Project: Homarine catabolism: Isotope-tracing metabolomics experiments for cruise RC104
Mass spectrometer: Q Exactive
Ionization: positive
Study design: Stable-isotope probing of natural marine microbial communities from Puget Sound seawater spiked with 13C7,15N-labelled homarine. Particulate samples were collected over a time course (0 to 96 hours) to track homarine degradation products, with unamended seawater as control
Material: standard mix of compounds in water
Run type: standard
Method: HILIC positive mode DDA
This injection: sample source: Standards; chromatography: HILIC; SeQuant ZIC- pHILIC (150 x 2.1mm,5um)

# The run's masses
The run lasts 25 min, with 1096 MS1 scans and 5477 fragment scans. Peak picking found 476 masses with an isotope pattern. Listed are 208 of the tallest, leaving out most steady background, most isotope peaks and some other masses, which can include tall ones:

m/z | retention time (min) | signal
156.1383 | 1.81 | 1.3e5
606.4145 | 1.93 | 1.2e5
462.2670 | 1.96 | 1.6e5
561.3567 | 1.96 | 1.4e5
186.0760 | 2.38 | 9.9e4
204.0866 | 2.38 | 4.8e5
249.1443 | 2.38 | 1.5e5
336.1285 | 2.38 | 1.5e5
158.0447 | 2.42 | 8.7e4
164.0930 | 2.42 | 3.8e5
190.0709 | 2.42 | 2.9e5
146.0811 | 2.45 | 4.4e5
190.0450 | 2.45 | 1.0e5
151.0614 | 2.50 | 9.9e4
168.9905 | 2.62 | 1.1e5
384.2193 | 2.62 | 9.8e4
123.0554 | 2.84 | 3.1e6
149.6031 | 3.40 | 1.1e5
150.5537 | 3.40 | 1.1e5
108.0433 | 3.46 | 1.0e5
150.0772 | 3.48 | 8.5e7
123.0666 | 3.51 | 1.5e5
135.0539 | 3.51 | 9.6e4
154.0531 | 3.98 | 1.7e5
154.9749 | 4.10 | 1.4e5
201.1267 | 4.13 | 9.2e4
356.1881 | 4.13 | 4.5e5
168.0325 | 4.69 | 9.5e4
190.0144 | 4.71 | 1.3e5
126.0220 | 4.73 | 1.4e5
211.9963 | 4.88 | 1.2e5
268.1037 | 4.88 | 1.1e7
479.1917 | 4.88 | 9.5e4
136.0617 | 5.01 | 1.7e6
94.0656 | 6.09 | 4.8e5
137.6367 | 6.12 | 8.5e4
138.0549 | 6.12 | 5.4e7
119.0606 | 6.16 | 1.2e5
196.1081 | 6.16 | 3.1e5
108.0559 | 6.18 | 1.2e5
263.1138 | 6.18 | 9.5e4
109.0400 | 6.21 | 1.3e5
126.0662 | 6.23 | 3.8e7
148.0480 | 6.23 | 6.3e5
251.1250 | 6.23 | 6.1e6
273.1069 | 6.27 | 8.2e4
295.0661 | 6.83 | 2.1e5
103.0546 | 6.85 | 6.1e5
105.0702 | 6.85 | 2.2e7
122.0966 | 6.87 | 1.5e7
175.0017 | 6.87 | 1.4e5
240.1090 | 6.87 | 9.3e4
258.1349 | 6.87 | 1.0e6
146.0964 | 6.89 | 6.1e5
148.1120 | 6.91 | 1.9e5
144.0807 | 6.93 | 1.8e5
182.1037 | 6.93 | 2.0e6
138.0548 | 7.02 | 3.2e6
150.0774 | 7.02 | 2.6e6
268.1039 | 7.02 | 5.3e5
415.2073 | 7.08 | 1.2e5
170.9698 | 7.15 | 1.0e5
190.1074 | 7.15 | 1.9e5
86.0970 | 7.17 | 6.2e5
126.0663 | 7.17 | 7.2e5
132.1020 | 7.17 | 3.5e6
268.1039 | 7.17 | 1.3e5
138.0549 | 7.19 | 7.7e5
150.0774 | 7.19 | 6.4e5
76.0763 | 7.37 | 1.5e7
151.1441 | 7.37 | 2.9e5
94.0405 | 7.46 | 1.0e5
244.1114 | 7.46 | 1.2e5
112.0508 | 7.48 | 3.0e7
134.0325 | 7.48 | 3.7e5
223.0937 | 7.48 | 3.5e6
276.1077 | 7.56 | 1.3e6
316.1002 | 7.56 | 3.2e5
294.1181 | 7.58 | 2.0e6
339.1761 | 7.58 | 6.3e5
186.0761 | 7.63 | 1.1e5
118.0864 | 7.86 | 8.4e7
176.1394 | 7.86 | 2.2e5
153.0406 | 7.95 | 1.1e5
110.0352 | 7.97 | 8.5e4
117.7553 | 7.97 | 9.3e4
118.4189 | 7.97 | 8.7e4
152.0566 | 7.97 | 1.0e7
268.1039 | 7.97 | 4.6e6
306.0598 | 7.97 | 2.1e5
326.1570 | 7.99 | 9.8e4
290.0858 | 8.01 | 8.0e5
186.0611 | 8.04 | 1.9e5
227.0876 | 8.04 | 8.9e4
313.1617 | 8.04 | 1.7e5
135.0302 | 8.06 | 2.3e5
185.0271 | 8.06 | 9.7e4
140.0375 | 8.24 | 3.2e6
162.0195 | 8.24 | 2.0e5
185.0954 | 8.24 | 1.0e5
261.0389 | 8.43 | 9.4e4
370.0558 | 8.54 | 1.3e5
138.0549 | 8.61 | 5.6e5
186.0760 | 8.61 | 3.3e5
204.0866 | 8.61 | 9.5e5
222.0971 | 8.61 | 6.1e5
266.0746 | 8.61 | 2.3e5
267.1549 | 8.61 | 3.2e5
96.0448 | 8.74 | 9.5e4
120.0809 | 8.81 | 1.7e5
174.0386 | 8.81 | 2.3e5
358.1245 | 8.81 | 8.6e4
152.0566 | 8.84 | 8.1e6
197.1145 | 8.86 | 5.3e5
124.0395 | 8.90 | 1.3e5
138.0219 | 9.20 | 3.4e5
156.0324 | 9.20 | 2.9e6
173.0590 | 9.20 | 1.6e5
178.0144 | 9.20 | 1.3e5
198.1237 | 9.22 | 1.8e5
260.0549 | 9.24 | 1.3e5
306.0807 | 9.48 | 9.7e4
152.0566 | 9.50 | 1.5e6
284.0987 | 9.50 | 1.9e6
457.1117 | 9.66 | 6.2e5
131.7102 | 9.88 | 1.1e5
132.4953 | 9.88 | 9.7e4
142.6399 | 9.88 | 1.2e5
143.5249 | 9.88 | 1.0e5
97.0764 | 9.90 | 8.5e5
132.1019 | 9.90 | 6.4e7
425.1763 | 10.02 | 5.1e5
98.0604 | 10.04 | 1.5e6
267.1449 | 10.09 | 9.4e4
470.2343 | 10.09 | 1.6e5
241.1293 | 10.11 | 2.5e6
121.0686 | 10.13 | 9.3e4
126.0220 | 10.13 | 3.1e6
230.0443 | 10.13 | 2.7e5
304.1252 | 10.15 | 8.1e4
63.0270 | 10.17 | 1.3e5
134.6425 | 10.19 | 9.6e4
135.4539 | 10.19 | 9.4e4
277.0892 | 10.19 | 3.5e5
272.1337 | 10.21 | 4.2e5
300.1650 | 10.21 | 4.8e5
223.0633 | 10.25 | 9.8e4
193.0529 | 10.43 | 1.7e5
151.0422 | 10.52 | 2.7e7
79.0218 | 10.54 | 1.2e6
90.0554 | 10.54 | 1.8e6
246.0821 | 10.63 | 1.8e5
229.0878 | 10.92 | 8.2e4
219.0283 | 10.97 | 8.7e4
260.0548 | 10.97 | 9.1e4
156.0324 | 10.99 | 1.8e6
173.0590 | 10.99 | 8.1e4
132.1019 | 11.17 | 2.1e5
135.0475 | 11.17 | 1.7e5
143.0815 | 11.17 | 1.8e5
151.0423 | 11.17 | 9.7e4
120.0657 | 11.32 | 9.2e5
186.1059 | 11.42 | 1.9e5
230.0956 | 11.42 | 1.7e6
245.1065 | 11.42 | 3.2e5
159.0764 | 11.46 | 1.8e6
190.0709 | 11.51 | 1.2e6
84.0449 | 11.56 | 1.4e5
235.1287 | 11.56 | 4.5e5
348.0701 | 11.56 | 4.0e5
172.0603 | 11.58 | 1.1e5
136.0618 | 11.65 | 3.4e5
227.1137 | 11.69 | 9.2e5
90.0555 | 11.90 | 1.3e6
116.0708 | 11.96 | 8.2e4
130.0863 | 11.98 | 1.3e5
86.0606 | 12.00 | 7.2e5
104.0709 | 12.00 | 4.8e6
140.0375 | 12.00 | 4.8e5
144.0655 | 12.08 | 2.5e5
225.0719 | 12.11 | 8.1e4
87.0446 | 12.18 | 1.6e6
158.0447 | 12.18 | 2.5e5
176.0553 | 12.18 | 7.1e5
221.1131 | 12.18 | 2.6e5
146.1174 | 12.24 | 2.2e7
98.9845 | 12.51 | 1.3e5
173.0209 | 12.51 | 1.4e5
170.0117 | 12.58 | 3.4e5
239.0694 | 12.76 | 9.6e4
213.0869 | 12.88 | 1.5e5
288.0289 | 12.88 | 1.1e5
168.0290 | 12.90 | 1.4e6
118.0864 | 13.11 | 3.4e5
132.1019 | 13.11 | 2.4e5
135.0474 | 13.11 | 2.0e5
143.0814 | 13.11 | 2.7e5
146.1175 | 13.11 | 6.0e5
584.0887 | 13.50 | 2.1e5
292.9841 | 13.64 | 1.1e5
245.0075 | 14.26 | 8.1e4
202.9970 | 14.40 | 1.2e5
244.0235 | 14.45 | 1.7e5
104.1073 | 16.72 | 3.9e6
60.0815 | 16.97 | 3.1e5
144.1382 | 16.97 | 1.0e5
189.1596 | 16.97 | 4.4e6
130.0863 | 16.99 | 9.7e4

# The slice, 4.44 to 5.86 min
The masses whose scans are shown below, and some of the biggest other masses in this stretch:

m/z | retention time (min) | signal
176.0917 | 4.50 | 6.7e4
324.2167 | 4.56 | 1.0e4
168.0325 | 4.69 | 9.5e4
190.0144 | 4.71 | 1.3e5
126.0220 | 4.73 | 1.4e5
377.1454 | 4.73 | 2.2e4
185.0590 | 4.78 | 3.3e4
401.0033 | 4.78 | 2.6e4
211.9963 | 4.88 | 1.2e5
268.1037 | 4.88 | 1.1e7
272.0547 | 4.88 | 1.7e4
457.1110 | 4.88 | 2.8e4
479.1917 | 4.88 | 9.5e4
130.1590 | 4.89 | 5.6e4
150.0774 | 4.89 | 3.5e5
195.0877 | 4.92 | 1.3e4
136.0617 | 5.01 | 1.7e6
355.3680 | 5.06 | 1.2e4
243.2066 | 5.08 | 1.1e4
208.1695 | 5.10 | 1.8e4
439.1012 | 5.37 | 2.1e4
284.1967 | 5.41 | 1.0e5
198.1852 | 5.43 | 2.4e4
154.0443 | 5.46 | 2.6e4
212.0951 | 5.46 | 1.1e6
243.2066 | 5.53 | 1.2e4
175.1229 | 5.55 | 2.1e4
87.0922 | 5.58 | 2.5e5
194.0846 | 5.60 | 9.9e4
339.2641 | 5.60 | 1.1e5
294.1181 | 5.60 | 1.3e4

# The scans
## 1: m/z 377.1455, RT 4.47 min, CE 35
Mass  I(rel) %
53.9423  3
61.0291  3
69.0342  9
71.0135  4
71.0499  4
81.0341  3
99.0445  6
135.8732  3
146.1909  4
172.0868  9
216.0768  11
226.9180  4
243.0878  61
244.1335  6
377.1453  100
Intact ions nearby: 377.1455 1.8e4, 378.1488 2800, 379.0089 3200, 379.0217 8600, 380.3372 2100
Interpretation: Likely Riboflavin, Cc1cc2nc3c(=O)[nH]c(=O)nc-3n(CC(O)C(O)C(O)CO)c2cc1C (C17H20N4O6, [M+H]+). (p = 0.90). Class: Pteridines and derivatives.
Candidates for C17H20N4O6 [M+H]+, with the chance of each: 0.90 Riboflavin, Cc1cc2nc3c(=O)[nH]c(=O)nc-3n(CC(O)C(O)C(O)CO)c2cc1C; 0.10 not listed
Peaks: 61.0291 C2H5O2+; 69.0342 C4H5O+; 71.0135 C3H3O2+; 71.0499 C4H7O+; 81.0341 C5H5O+; 99.0445 C5H7O2+; 172.0868 C10H10N3+; 216.0768 C11H10N3O2+; 244.1335 C15H18NO2+; 377.1453 precursor

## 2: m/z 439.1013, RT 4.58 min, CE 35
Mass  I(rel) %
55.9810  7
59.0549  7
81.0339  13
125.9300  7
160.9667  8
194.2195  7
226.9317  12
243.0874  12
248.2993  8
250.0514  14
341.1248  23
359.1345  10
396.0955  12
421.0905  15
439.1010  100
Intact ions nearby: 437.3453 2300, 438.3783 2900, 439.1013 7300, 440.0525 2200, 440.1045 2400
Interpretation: Composition C17H20N4O8P+; not identified further.

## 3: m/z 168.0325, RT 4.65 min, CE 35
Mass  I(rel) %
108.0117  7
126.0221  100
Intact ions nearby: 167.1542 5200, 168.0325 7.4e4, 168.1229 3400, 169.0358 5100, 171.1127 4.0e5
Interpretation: Tentatively N-Acetyltaurine, CC(=O)NCCS(=O)(=O)O (C4H9NO4S, [M+H]+). (p = 0.57). Class: Organic sulfonic acids and derivatives.
Candidates for C4H9NO4S [M+H]+, with the chance of each: 0.57 N-Acetyltaurine, CC(=O)NCCS(=O)(=O)O; 0.43 not listed
Peaks: 108.0117 C2H6NO2S+; 126.0221 C2H8NO3S+

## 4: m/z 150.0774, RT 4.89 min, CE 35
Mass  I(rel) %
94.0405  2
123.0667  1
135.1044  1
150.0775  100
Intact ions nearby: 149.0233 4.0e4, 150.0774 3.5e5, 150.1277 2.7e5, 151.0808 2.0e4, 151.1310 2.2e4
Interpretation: Ion C6H8N5+, likely [M+H]+ of C6H7N5; structure open. (p = 0.87).
Candidates for C6H7N5 [M+H]+, with the chance of each: 0.14 CNc1ncnc2nc[nH]c12; 0.04 3-methyladenine, Cn1cnc(=N)c2nc[nH]c21; 0.82 not listed
Peaks: 94.0405 C4H4N3+; 123.0667 C5H7N4+; 150.0775 precursor

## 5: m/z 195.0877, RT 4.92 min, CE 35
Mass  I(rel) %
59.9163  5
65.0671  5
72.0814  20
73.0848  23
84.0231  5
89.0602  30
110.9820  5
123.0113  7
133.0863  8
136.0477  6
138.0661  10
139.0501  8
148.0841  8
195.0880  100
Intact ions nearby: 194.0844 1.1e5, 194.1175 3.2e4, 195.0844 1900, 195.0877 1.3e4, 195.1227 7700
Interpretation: Tentative composition C7H16NO3S+. What was isolated is the M+1 isotope of that ion. The spectrum may be mixed.

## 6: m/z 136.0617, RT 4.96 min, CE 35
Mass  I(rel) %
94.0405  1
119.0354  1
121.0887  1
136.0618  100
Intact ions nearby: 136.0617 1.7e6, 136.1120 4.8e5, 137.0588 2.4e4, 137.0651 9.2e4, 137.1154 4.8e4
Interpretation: Composition C5H6N5+; not identified further. (p = 1.00).
Peaks: 94.0405 C4H4N3+; 119.0354 C5H3N4+; 136.0618 precursor

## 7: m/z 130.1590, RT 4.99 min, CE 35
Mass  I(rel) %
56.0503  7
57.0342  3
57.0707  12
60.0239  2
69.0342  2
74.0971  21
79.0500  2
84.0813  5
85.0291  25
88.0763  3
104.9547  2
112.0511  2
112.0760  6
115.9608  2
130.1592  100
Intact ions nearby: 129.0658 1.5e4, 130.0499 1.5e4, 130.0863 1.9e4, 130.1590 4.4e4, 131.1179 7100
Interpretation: Tentative composition C8H20N+.

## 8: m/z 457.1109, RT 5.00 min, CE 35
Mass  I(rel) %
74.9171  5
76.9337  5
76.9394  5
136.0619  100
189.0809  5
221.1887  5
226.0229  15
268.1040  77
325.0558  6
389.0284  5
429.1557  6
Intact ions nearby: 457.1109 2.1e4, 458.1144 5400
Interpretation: Candidate ion formulas, none certain: C20H21N6O3S2+ 0.16. Small ions: 136.0619 C5H6N5+. Often a marker: 136.0619 (protonated adenine); isomers are possible.

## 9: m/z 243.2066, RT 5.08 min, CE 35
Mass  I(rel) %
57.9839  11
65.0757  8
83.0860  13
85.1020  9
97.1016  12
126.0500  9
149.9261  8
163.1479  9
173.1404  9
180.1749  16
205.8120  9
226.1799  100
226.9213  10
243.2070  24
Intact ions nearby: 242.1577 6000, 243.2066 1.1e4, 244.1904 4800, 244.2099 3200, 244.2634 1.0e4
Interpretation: Composition C13H27N2O2+; not identified further. (p = 0.91).
Peaks: 83.0860 C6H11+; 85.1020 C6H13+; 97.1016 C7H13+; 163.1479 C12H19+; 180.1749 C12H22N+; 226.1799 C13H24NO2+; 243.2070 precursor

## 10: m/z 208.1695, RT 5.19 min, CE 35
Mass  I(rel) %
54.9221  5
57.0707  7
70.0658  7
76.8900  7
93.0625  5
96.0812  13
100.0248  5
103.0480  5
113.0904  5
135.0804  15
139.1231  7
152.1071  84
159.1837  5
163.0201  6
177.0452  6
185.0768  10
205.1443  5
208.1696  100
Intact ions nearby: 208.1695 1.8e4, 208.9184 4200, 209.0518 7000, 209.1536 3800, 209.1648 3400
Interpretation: Tentative composition C13H22NO+. This spectrum alone may not be enough to confirm it. (p = 0.83).
Candidates for C13H21NO [M+H]+, with the chance of each: 0.15 4-[2-(tert-butylamino)ethyl]-2-methylphenol, Cc1cc(CCNC(C)(C)C)ccc1O; 0.04 4-[3-(tert-butylamino)propyl]phenol, CC(C)(C)NCCCc1ccc(O)cc1; 0.81 not listed
Peaks: 57.0707 C4H9+; 70.0658 C4H8N+; 96.0812 C6H10N+; 135.0804 C9H11O+; 152.1071 C9H14NO+; 208.1696 precursor

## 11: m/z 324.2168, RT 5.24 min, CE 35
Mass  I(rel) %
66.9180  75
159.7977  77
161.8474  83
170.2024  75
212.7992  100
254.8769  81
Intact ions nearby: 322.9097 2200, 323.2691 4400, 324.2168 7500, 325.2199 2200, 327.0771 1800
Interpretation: Tentative composition C18H30NO4+.

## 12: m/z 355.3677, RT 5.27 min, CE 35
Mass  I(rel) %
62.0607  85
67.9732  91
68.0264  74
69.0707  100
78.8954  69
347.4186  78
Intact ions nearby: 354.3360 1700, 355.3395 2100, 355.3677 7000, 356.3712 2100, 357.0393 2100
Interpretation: Tentatively the lipid FA 22:1 amide (C22H43NO, [M+NH4]+). This ion alone may not settle the call. (p = 0.53).
Peaks: 62.0607 C2H8NO+; 69.0707 C5H9+

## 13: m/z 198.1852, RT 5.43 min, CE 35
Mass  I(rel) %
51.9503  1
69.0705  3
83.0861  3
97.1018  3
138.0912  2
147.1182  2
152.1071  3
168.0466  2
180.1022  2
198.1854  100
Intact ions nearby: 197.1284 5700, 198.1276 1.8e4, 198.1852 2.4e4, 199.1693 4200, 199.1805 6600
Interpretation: Tentative composition C12H24NO+. The spectrum may be mixed.

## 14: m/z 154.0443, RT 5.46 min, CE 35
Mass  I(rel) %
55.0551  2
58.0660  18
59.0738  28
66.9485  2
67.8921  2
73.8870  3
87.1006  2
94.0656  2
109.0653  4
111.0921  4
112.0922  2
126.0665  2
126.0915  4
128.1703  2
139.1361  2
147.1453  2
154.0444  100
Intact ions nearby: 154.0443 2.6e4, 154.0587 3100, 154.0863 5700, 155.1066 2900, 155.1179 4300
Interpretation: Small ions: 109.0653 C7H9O+, 94.0656 C6H8N+.

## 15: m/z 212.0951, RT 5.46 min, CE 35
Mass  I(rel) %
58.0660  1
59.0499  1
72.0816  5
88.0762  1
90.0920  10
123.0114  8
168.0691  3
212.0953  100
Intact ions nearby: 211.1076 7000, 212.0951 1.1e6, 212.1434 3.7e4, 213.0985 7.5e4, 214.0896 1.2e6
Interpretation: Composition C7H18NO4S+; not identified further. (p = 1.00). Class: Organic sulfonic acids and derivatives.
Peaks: 58.0660 C3H8N+; 59.0499 C3H7O+; 72.0816 C4H10N+; 88.0762 C4H10NO+; 90.0920 C4H12NO+; 123.0114 C3H7O3S+; 168.0691 C5H14NO3S+; 212.0953 precursor

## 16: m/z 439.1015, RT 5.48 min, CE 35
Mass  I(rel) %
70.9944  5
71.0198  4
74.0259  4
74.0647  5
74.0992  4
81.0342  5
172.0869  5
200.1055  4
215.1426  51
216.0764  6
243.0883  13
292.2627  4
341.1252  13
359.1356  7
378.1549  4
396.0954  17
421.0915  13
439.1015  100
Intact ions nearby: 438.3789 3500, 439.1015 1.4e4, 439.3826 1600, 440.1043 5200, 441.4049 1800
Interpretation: Tentative composition C17H20N4O8P+. This spectrum alone may not be enough to confirm it. (p = 0.72).
Peaks: 81.0342 C5H5O+; 172.0869 C10H10N3+; 243.0883 C12H11N4O2+; 341.1252 C17H17N4O4+; 359.1356 C17H19N4O5+; 396.0954 C16H19N3O7P+; 421.0915 C17H18N4O7P+; 439.1015 precursor

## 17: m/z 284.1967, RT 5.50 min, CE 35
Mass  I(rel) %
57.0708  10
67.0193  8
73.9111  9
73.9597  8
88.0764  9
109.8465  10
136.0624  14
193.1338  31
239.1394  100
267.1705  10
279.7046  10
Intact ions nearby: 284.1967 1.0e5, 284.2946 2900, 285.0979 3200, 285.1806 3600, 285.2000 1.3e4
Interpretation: Tentative composition C14H26N3O3+. (p = 0.86).
Peaks: 57.0708 C4H9+; 88.0764 C4H10NO+; 193.1338 C11H17N2O+; 239.1394 C12H19N2O3+; 267.1705 C14H23N2O3+

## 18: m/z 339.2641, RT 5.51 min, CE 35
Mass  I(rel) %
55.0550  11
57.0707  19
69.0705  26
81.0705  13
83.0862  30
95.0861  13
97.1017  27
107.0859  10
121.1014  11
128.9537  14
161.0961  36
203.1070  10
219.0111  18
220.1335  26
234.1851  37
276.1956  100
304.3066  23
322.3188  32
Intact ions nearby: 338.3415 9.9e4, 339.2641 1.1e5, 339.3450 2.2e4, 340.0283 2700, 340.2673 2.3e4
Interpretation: Small ions: 161.0961 C11H13O+, 121.1014 C9H13+, 107.0859 C8H11+, 97.1017 C7H13+, 95.0861 C7H11+, 83.0862 C6H11+, 81.0705 C6H9+, 69.0705 C5H9+.

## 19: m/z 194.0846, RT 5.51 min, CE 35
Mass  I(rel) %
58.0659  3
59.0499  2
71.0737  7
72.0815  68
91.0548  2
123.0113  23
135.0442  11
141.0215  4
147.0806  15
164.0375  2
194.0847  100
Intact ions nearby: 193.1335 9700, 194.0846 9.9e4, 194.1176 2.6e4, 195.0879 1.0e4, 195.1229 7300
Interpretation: Tentative composition C7H16NO3S+. (p = 0.77).
Peaks: 58.0659 C3H8N+; 72.0815 C4H10N+; 123.0113 C3H7O3S+; 194.0847 precursor

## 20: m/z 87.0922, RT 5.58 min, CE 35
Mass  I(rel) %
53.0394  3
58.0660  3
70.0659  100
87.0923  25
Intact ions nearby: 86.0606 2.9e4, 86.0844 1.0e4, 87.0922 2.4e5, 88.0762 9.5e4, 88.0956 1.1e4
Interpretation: Ion C4H11N2+, likely [M+H]+ of C4H10N2; structure open. (p = 0.85).
Candidates for C4H10N2 [M+H]+, with the chance of each: 0.11 2-methylprop-1-ene-1,1-diamine, CC(C)=C(N)N; 0.04 1-imino-2-methylpropan-2-amine, CC(C)(N)C=N; 0.04 but-3-ene-1,1-diamine, C=CCC(N)N; 0.04 2-(methylideneamino)propan-2-amine, C=NC(C)(C)N; 0.03 pyrrolidin-3-amine, NC1CCNC1; 0.74 not listed
Peaks: 70.0659 C4H8N+; 87.0923 precursor

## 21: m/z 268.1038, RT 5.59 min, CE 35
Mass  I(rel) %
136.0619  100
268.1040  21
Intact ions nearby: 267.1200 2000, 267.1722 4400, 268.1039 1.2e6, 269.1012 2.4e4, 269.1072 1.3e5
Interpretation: Composition C10H14N5O4+; not identified further. This scan alone may not settle the call. (p = 0.94).
Candidates for C10H13N5O4 [M+H]+, with the chance of each: 0.11 2-(6-aminopurin-9-yl)-5-methoxyoxolane-3,4-diol, COC1OC(n2cnc3c(N)ncnc32)C(O)C1O; 0.06 Adenosine, Nc1ncnc2c1ncn2C1OC(CO)C(O)C1O; 0.05 2-(hydroxymethyl)-5-(2-imino-1H-purin-9-yl)oxolane-3,4-diol, N=c1nc2c(c[nH]1)ncn2C1OC(CO)C(O)C1O; 0.78 not listed
Peaks: 136.0619 C5H6N5+; 268.1040 precursor

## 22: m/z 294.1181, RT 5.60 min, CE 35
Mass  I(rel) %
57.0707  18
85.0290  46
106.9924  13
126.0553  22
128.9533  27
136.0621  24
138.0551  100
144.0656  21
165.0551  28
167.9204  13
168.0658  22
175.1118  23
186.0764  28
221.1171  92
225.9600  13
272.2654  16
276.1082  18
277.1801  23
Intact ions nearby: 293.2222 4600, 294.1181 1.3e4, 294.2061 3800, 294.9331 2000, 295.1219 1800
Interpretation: Tentatively N-Acetylmuramic Acid, CC(=O)NC1C(O)OC(CO)C(O)C1OC(C)C(=O)O or a related isomer (C11H19NO8, [M+H]+). (p = 0.57). Class: Organooxygen compounds.
Candidates for C11H19NO8 [M+H]+, with the chance of each: 0.37 N-Acetylmuramic Acid, CC(=O)NC1C(O)OC(CO)C(O)C1OC(C)C(=O)O; 0.05 2-Acetamido-4-O-(1-carboxyethyl)-2-deoxyglucose, CC(=O)NC1C(O)OC(CO)C(OC(C)C(=O)O)C1O; 0.58 not listed
Peaks: 57.0707 C4H9+; 85.0290 C4H5O2+; 126.0553 C6H8NO2+; 138.0551 C7H8NO2+; 144.0656 C6H10NO3+; 165.0551 C9H9O3+; 168.0658 C8H10NO3+; 186.0764 C8H12NO4+; 276.1082 C11H18NO7+

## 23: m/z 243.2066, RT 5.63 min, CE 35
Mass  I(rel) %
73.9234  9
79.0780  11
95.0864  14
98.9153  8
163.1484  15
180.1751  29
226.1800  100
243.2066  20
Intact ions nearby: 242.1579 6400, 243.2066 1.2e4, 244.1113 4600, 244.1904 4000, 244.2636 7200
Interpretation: Ion C13H27N2O2+, likely [M+H]+ of C13H26N2O2; structure open. (p = 0.85). Class: Fatty Acyls.
Candidates for C13H26N2O2 [M+H]+, with the chance of each: 0.21 tridecanediamide, NC(=O)CCCCCCCCCCCC(N)=O; 0.79 not listed
Peaks: 95.0864 C7H11+; 163.1484 C12H19+; 180.1751 C12H22N+; 226.1800 C13H24NO2+; 243.2066 precursor

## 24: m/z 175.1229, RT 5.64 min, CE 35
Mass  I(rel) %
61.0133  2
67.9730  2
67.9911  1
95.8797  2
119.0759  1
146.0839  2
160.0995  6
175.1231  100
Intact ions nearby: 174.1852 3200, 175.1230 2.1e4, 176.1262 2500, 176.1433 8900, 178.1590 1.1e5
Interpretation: Tentative composition C11H15N2+. (p = 0.71).
Candidates for C11H14N2 [M+H]+, with the chance of each: 0.17 3-ethyl-1-methylindol-2-amine, CCc1c(N)n(C)c2ccccc12; 0.83 not listed
Peaks: 146.0839 C9H10N2+•; 160.0995 C10H12N2+•; 175.1231 precursor

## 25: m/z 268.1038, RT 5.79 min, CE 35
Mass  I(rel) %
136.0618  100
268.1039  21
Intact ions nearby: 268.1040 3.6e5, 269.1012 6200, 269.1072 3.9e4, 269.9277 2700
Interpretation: Composition C10H14N5O4+; not identified further. This scan alone may not settle the call. (p = 0.98).
Candidates for C10H13N5O4 [M+H]+, with the chance of each: 0.27 Adenosine, Nc1ncnc2c1ncn2C1OC(CO)C(O)C1O; 0.07 2-(hydroxymethyl)-5-(2-imino-1H-purin-9-yl)oxolane-3,4-diol, N=c1nc2c(c[nH]1)ncn2C1OC(CO)C(O)C1O; 0.05 2-(6-aminopurin-9-yl)-5-methoxyoxolane-3,4-diol, COC1OC(n2cnc3c(N)ncnc32)C(O)C1O; 0.61 not listed
Peaks: 136.0618 C5H6N5+; 268.1039 precursor

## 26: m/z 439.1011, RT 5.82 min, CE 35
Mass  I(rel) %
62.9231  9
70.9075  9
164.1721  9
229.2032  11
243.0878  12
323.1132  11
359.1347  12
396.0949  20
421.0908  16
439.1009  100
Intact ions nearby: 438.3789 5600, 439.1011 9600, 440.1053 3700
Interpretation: Tentative composition C17H20N4O8P+.

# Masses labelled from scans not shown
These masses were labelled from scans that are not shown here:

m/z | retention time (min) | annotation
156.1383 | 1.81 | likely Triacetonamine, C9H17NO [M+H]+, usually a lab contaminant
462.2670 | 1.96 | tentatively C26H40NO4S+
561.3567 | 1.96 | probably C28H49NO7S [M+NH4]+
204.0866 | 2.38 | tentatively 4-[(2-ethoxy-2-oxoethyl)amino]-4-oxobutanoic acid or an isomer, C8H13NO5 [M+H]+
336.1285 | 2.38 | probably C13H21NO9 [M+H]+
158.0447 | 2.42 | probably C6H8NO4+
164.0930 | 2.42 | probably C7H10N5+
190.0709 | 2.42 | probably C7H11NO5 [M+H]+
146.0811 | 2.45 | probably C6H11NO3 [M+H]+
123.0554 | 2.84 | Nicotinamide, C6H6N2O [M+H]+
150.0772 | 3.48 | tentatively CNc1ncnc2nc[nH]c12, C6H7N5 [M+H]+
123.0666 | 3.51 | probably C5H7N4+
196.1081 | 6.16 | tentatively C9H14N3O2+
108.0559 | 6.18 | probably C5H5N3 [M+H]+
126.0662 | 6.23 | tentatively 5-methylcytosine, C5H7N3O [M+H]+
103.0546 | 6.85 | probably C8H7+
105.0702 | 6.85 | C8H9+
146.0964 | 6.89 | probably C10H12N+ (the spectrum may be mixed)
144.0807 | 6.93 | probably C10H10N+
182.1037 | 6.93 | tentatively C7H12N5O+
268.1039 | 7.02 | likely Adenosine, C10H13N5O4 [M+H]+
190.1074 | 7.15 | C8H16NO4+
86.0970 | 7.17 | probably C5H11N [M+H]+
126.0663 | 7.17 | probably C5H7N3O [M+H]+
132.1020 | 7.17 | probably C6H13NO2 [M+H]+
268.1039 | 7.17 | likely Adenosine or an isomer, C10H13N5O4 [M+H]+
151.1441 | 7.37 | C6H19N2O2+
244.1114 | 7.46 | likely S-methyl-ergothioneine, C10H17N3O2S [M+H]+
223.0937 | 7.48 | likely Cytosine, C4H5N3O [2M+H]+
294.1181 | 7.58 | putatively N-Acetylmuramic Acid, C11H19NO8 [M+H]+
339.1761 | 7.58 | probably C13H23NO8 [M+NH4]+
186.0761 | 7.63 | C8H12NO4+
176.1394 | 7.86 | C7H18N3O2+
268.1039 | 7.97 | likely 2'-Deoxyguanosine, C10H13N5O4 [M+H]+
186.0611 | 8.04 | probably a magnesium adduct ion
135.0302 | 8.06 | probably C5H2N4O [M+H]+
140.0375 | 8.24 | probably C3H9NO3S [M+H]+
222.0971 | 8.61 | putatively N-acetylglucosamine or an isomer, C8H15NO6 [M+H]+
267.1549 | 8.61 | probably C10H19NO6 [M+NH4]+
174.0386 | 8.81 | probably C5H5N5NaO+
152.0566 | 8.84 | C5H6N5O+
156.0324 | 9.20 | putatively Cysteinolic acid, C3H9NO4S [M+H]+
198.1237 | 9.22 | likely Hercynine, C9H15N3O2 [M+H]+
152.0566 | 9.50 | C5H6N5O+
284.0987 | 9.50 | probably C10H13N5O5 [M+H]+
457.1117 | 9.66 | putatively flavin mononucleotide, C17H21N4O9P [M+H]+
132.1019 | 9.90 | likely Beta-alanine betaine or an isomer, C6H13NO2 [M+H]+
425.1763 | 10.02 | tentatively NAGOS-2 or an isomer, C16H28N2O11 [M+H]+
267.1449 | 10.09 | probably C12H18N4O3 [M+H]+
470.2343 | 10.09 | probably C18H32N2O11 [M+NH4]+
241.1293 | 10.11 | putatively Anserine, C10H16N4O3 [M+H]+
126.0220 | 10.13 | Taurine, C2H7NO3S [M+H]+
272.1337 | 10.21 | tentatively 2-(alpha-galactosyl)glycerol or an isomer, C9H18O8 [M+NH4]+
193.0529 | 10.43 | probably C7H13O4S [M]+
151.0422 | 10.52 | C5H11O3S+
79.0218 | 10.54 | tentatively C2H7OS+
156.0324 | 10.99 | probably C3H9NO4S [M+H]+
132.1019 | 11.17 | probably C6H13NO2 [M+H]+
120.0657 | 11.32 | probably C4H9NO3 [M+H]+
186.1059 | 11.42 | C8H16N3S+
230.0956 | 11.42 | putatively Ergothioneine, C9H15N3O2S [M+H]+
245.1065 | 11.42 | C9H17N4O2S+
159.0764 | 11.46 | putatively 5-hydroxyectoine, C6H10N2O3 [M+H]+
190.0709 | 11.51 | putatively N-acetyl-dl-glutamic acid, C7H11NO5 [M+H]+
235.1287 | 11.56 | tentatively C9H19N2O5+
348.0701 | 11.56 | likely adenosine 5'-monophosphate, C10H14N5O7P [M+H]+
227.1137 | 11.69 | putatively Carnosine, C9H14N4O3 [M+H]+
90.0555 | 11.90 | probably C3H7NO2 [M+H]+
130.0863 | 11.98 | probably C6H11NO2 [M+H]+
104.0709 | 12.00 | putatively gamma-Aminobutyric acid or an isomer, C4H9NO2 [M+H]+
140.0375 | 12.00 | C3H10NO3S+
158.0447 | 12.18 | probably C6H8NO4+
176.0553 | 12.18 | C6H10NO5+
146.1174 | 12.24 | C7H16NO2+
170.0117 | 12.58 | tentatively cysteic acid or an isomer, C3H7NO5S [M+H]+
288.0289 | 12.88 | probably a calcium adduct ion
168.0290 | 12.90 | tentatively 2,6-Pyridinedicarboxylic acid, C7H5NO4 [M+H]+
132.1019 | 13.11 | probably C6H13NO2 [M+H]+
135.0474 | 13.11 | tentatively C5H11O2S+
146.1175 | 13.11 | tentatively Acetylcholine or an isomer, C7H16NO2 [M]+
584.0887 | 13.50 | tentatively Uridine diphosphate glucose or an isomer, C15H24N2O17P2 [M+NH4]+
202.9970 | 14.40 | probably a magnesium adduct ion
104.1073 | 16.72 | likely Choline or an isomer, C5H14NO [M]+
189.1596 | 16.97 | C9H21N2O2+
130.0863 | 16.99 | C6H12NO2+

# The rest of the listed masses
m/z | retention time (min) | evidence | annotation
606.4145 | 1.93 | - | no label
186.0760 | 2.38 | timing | probably [M+H-H2O]+ of the molecule that gives 204.0866 (C8H13NO5)
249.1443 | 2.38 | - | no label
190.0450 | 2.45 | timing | probably [M+2Na-H]+ of the molecule that gives 146.0811 (C6H11NO3)
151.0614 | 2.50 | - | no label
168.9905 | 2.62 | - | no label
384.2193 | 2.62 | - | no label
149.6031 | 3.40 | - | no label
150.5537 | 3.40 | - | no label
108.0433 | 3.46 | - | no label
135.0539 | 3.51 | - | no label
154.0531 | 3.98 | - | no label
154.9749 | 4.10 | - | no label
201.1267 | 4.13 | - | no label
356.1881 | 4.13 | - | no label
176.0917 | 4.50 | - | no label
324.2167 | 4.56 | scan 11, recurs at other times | tentatively C18H30NO4+ (perhaps background, or a peak's tail)
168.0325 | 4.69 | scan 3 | tentatively N-Acetyltaurine, C4H9NO4S [M+H]+
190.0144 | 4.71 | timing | probably [M+Na]+ of the molecule that gives 168.0325 (tentatively N-Acetyltaurine)
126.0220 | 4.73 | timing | probably an in-source fragment of the molecule that gives 168.0325 (tentatively N-Acetyltaurine)
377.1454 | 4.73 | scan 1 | likely Riboflavin, C17H20N4O6 [M+H]+
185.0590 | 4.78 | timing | probably [M+NH4]+ of the molecule that gives 168.0325 (tentatively N-Acetyltaurine)
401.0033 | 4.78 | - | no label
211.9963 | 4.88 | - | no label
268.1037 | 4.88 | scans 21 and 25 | probably C10H14N5O4+
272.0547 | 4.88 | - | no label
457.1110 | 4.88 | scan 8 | no label
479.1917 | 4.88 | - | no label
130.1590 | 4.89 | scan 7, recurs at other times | tentatively C8H20N+ (perhaps background, or a peak's tail)
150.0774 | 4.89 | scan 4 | probably C6H7N5 [M+H]+
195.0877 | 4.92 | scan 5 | perhaps an isotope peak of C7H16NO3S+
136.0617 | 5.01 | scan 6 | C5H6N5+
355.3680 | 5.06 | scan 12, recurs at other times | tentatively FA 22:1 amide, C22H43NO [M+NH4]+, usually a lab contaminant (perhaps background, or a peak's tail)
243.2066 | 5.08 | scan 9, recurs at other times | C13H27N2O2+ (perhaps background, or a peak's tail)
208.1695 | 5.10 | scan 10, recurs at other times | tentatively C13H22NO+ (perhaps background, or a peak's tail)
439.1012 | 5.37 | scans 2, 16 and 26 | probably C17H20N4O8P+
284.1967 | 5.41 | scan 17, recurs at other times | tentatively C14H26N3O3+ (perhaps background, or a peak's tail)
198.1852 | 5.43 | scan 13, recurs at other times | tentatively C12H24NO+ (the spectrum may be mixed) (perhaps background, or a peak's tail)
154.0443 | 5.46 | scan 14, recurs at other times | no label (perhaps background, or a peak's tail)
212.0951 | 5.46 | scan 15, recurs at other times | C7H18NO4S+ (perhaps background, or a peak's tail)
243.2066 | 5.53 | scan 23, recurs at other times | probably C13H26N2O2 [M+H]+ (perhaps background, or a peak's tail)
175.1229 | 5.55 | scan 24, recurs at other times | tentatively C11H15N2+ (perhaps background, or a peak's tail)
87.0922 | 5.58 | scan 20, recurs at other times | probably C4H10N2 [M+H]+ (perhaps background, or a peak's tail)
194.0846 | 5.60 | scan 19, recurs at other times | tentatively C7H16NO3S+ (perhaps background, or a peak's tail)
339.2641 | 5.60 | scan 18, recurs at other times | no label (perhaps background, or a peak's tail)
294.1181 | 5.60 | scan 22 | tentatively N-Acetylmuramic Acid or an isomer, C11H19NO8 [M+H]+
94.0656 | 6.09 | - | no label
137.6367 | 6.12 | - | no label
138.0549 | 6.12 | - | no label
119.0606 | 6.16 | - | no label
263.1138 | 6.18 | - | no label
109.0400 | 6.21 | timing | probably [M+H-NH3]+ of the molecule that gives 126.0662 (tentatively 5-methylcytosine)
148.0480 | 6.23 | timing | probably [M+Na]+ of the molecule that gives 126.0662 (tentatively 5-methylcytosine)
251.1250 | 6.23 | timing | probably [2M+H]+ of the molecule that gives 126.0662 (tentatively 5-methylcytosine)
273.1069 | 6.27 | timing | probably [2M+Na]+ of the molecule that gives 126.0662 (tentatively 5-methylcytosine)
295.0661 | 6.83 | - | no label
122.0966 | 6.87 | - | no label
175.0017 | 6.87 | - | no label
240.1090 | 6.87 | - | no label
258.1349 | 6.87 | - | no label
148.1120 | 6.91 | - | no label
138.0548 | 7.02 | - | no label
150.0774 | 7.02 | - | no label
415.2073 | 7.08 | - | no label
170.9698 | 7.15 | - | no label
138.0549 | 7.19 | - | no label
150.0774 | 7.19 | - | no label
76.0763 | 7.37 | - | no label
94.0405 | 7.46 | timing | probably [M+H-H2O]+ of the molecule that gives 223.0937 (likely Cytosine)
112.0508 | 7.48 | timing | probably [M+H]+ of the molecule that gives 223.0937 (likely Cytosine)
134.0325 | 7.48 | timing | probably [M+Na]+ of the molecule that gives 223.0937 (likely Cytosine)
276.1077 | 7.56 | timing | probably [M+H-H2O]+ of the molecule that gives 294.1181 (putatively N-Acetylmuramic Acid)
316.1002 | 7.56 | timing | probably [M+Na]+ of the molecule that gives 294.1181 (putatively N-Acetylmuramic Acid)
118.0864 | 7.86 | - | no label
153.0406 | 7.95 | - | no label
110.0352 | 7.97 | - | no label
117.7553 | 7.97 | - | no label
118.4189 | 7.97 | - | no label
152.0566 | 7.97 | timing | probably [M+NH4]+ of the molecule that gives 135.0302 (C5H2N4O)
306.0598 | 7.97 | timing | probably [M+K]+ of the molecule that gives 268.1039 (likely 2'-Deoxyguanosine)
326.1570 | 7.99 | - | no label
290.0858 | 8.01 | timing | probably [M+Na]+ of the molecule that gives 268.1039 (likely 2'-Deoxyguanosine)
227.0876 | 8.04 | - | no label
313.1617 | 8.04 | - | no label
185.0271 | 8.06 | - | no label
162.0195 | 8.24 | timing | probably [M+Na]+ of the molecule that gives 140.0375 (C3H9NO3S)
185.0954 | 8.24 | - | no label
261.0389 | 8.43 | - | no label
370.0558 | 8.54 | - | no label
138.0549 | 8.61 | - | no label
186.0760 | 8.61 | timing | probably [M+H-2H2O]+ of the molecule that gives 222.0971 (putatively N-acetylglucosamine or an isomer)
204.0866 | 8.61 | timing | probably [M+H-H2O]+ of the molecule that gives 222.0971 (putatively N-acetylglucosamine or an isomer)
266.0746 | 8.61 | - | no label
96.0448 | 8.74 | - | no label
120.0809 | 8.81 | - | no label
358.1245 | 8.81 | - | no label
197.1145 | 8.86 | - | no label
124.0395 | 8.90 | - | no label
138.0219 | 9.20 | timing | probably [M+H-H2O]+ of the molecule that gives 156.0324 (putatively Cysteinolic acid)
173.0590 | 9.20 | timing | probably [M+NH4]+ of the molecule that gives 156.0324 (putatively Cysteinolic acid)
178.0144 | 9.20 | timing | probably [M+Na]+ of the molecule that gives 156.0324 (putatively Cysteinolic acid)
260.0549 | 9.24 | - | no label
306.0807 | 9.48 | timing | probably [M+Na]+ of the molecule that gives 284.0987 (C10H13N5O5)
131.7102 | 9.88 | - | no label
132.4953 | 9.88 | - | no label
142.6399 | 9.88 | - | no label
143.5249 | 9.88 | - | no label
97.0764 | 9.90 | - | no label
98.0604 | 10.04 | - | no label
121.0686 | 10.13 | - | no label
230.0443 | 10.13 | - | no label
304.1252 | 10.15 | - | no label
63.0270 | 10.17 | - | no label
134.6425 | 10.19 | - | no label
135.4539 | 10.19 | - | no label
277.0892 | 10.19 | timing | probably [M+Na]+ of the molecule that gives 272.1337 (tentatively 2-(alpha-galactosyl)glycerol or an isomer)
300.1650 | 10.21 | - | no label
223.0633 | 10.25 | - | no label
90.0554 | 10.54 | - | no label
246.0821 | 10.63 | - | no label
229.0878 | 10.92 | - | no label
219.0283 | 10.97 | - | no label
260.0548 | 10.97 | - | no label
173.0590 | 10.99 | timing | probably [M+NH4]+ of the molecule that gives 156.0324 (C3H9NO4S)
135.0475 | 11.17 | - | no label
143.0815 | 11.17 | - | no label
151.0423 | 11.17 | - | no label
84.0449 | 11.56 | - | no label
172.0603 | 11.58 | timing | probably [M+H-H2O]+ of the molecule that gives 190.0709 (putatively N-acetyl-dl-glutamic acid)
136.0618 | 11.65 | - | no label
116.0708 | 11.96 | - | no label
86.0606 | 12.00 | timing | probably [M+H-H2O]+ of the molecule that gives 104.0709 (putatively gamma-Aminobutyric acid or an isomer)
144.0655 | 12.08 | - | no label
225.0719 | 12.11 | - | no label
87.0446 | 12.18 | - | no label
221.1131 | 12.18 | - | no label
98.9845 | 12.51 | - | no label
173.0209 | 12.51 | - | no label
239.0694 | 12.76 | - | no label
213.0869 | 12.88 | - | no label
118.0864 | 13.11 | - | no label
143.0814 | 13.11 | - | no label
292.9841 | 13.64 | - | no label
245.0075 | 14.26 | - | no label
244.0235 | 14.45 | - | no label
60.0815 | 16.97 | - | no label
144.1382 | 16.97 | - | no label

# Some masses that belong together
- At 2.38 min, 2 masses probably come from one molecule, tentatively 4-[(2-ethoxy-2-oxoethyl)amino]-4-oxobutanoic acid or an isomer (C8H13NO5): 204.0866 [M+H]+ and 186.0760 [M+H-H2O]+.
- At 2.45 min, 2 masses probably come from one molecule, C6H11NO3: 146.0811 [M+H]+ and 190.0450 [M+2Na-H]+.
- At 4.69 min, 4 masses probably come from one molecule, tentatively N-Acetyltaurine (C4H9NO4S): 168.0325 [M+H]+, 190.0144 [M+Na]+, 185.0590 [M+NH4]+ and 126.0220 fragment.
- At 6.23 min, 5 masses probably come from one molecule, tentatively 5-methylcytosine (C5H7N3O): 126.0662 [M+H]+, 148.0480 [M+Na]+, 251.1250 [2M+H]+, 273.1069 [2M+Na]+ and 109.0400 [M+H-NH3]+.
- At 7.48 min, 4 masses probably come from one molecule, likely Cytosine (C4H5N3O): 223.0937 [2M+H]+, 112.0508 [M+H]+, 134.0325 [M+Na]+ and 94.0405 [M+H-H2O]+.
- At 7.58 min, 3 masses probably come from one molecule, putatively N-Acetylmuramic Acid (C11H19NO8): 294.1181 [M+H]+, 316.1002 [M+Na]+ and 276.1077 [M+H-H2O]+.
- At 7.97 min, 3 masses probably come from one molecule, likely 2'-Deoxyguanosine (C10H13N5O4): 268.1039 [M+H]+, 290.0858 [M+Na]+ and 306.0598 [M+K]+.
- At 8.06 min, 2 masses probably come from one molecule, C5H2N4O: 135.0302 [M+H]+ and 152.0566 [M+NH4]+.
- At 8.24 min, 2 masses probably come from one molecule, C3H9NO3S: 140.0375 [M+H]+ and 162.0195 [M+Na]+.
- At 8.61 min, 3 masses probably come from one molecule, putatively N-acetylglucosamine or an isomer (C8H15NO6): 222.0971 [M+H]+, 204.0866 [M+H-H2O]+ and 186.0760 [M+H-2H2O]+.
- At 9.20 min, 4 masses probably come from one molecule, putatively Cysteinolic acid (C3H9NO4S): 156.0324 [M+H]+, 178.0144 [M+Na]+, 173.0590 [M+NH4]+ and 138.0219 [M+H-H2O]+.
- At 9.50 min, 2 masses probably come from one molecule, C10H13N5O5: 284.0987 [M+H]+ and 306.0807 [M+Na]+.
- At 10.21 min, 2 masses probably come from one molecule, tentatively 2-(alpha-galactosyl)glycerol or an isomer (C9H18O8): 272.1337 [M+NH4]+ and 277.0892 [M+Na]+.
- At 10.99 min, 2 masses probably come from one molecule, C3H9NO4S: 156.0324 [M+H]+ and 173.0590 [M+NH4]+.
- At 11.51 min, 2 masses probably come from one molecule, putatively N-acetyl-dl-glutamic acid (C7H11NO5): 190.0709 [M+H]+ and 172.0603 [M+H-H2O]+.
- At 12.00 min, 2 masses probably come from one molecule, putatively gamma-Aminobutyric acid or an isomer (C4H9NO2): 104.0709 [M+H]+ and 86.0606 [M+H-H2O]+.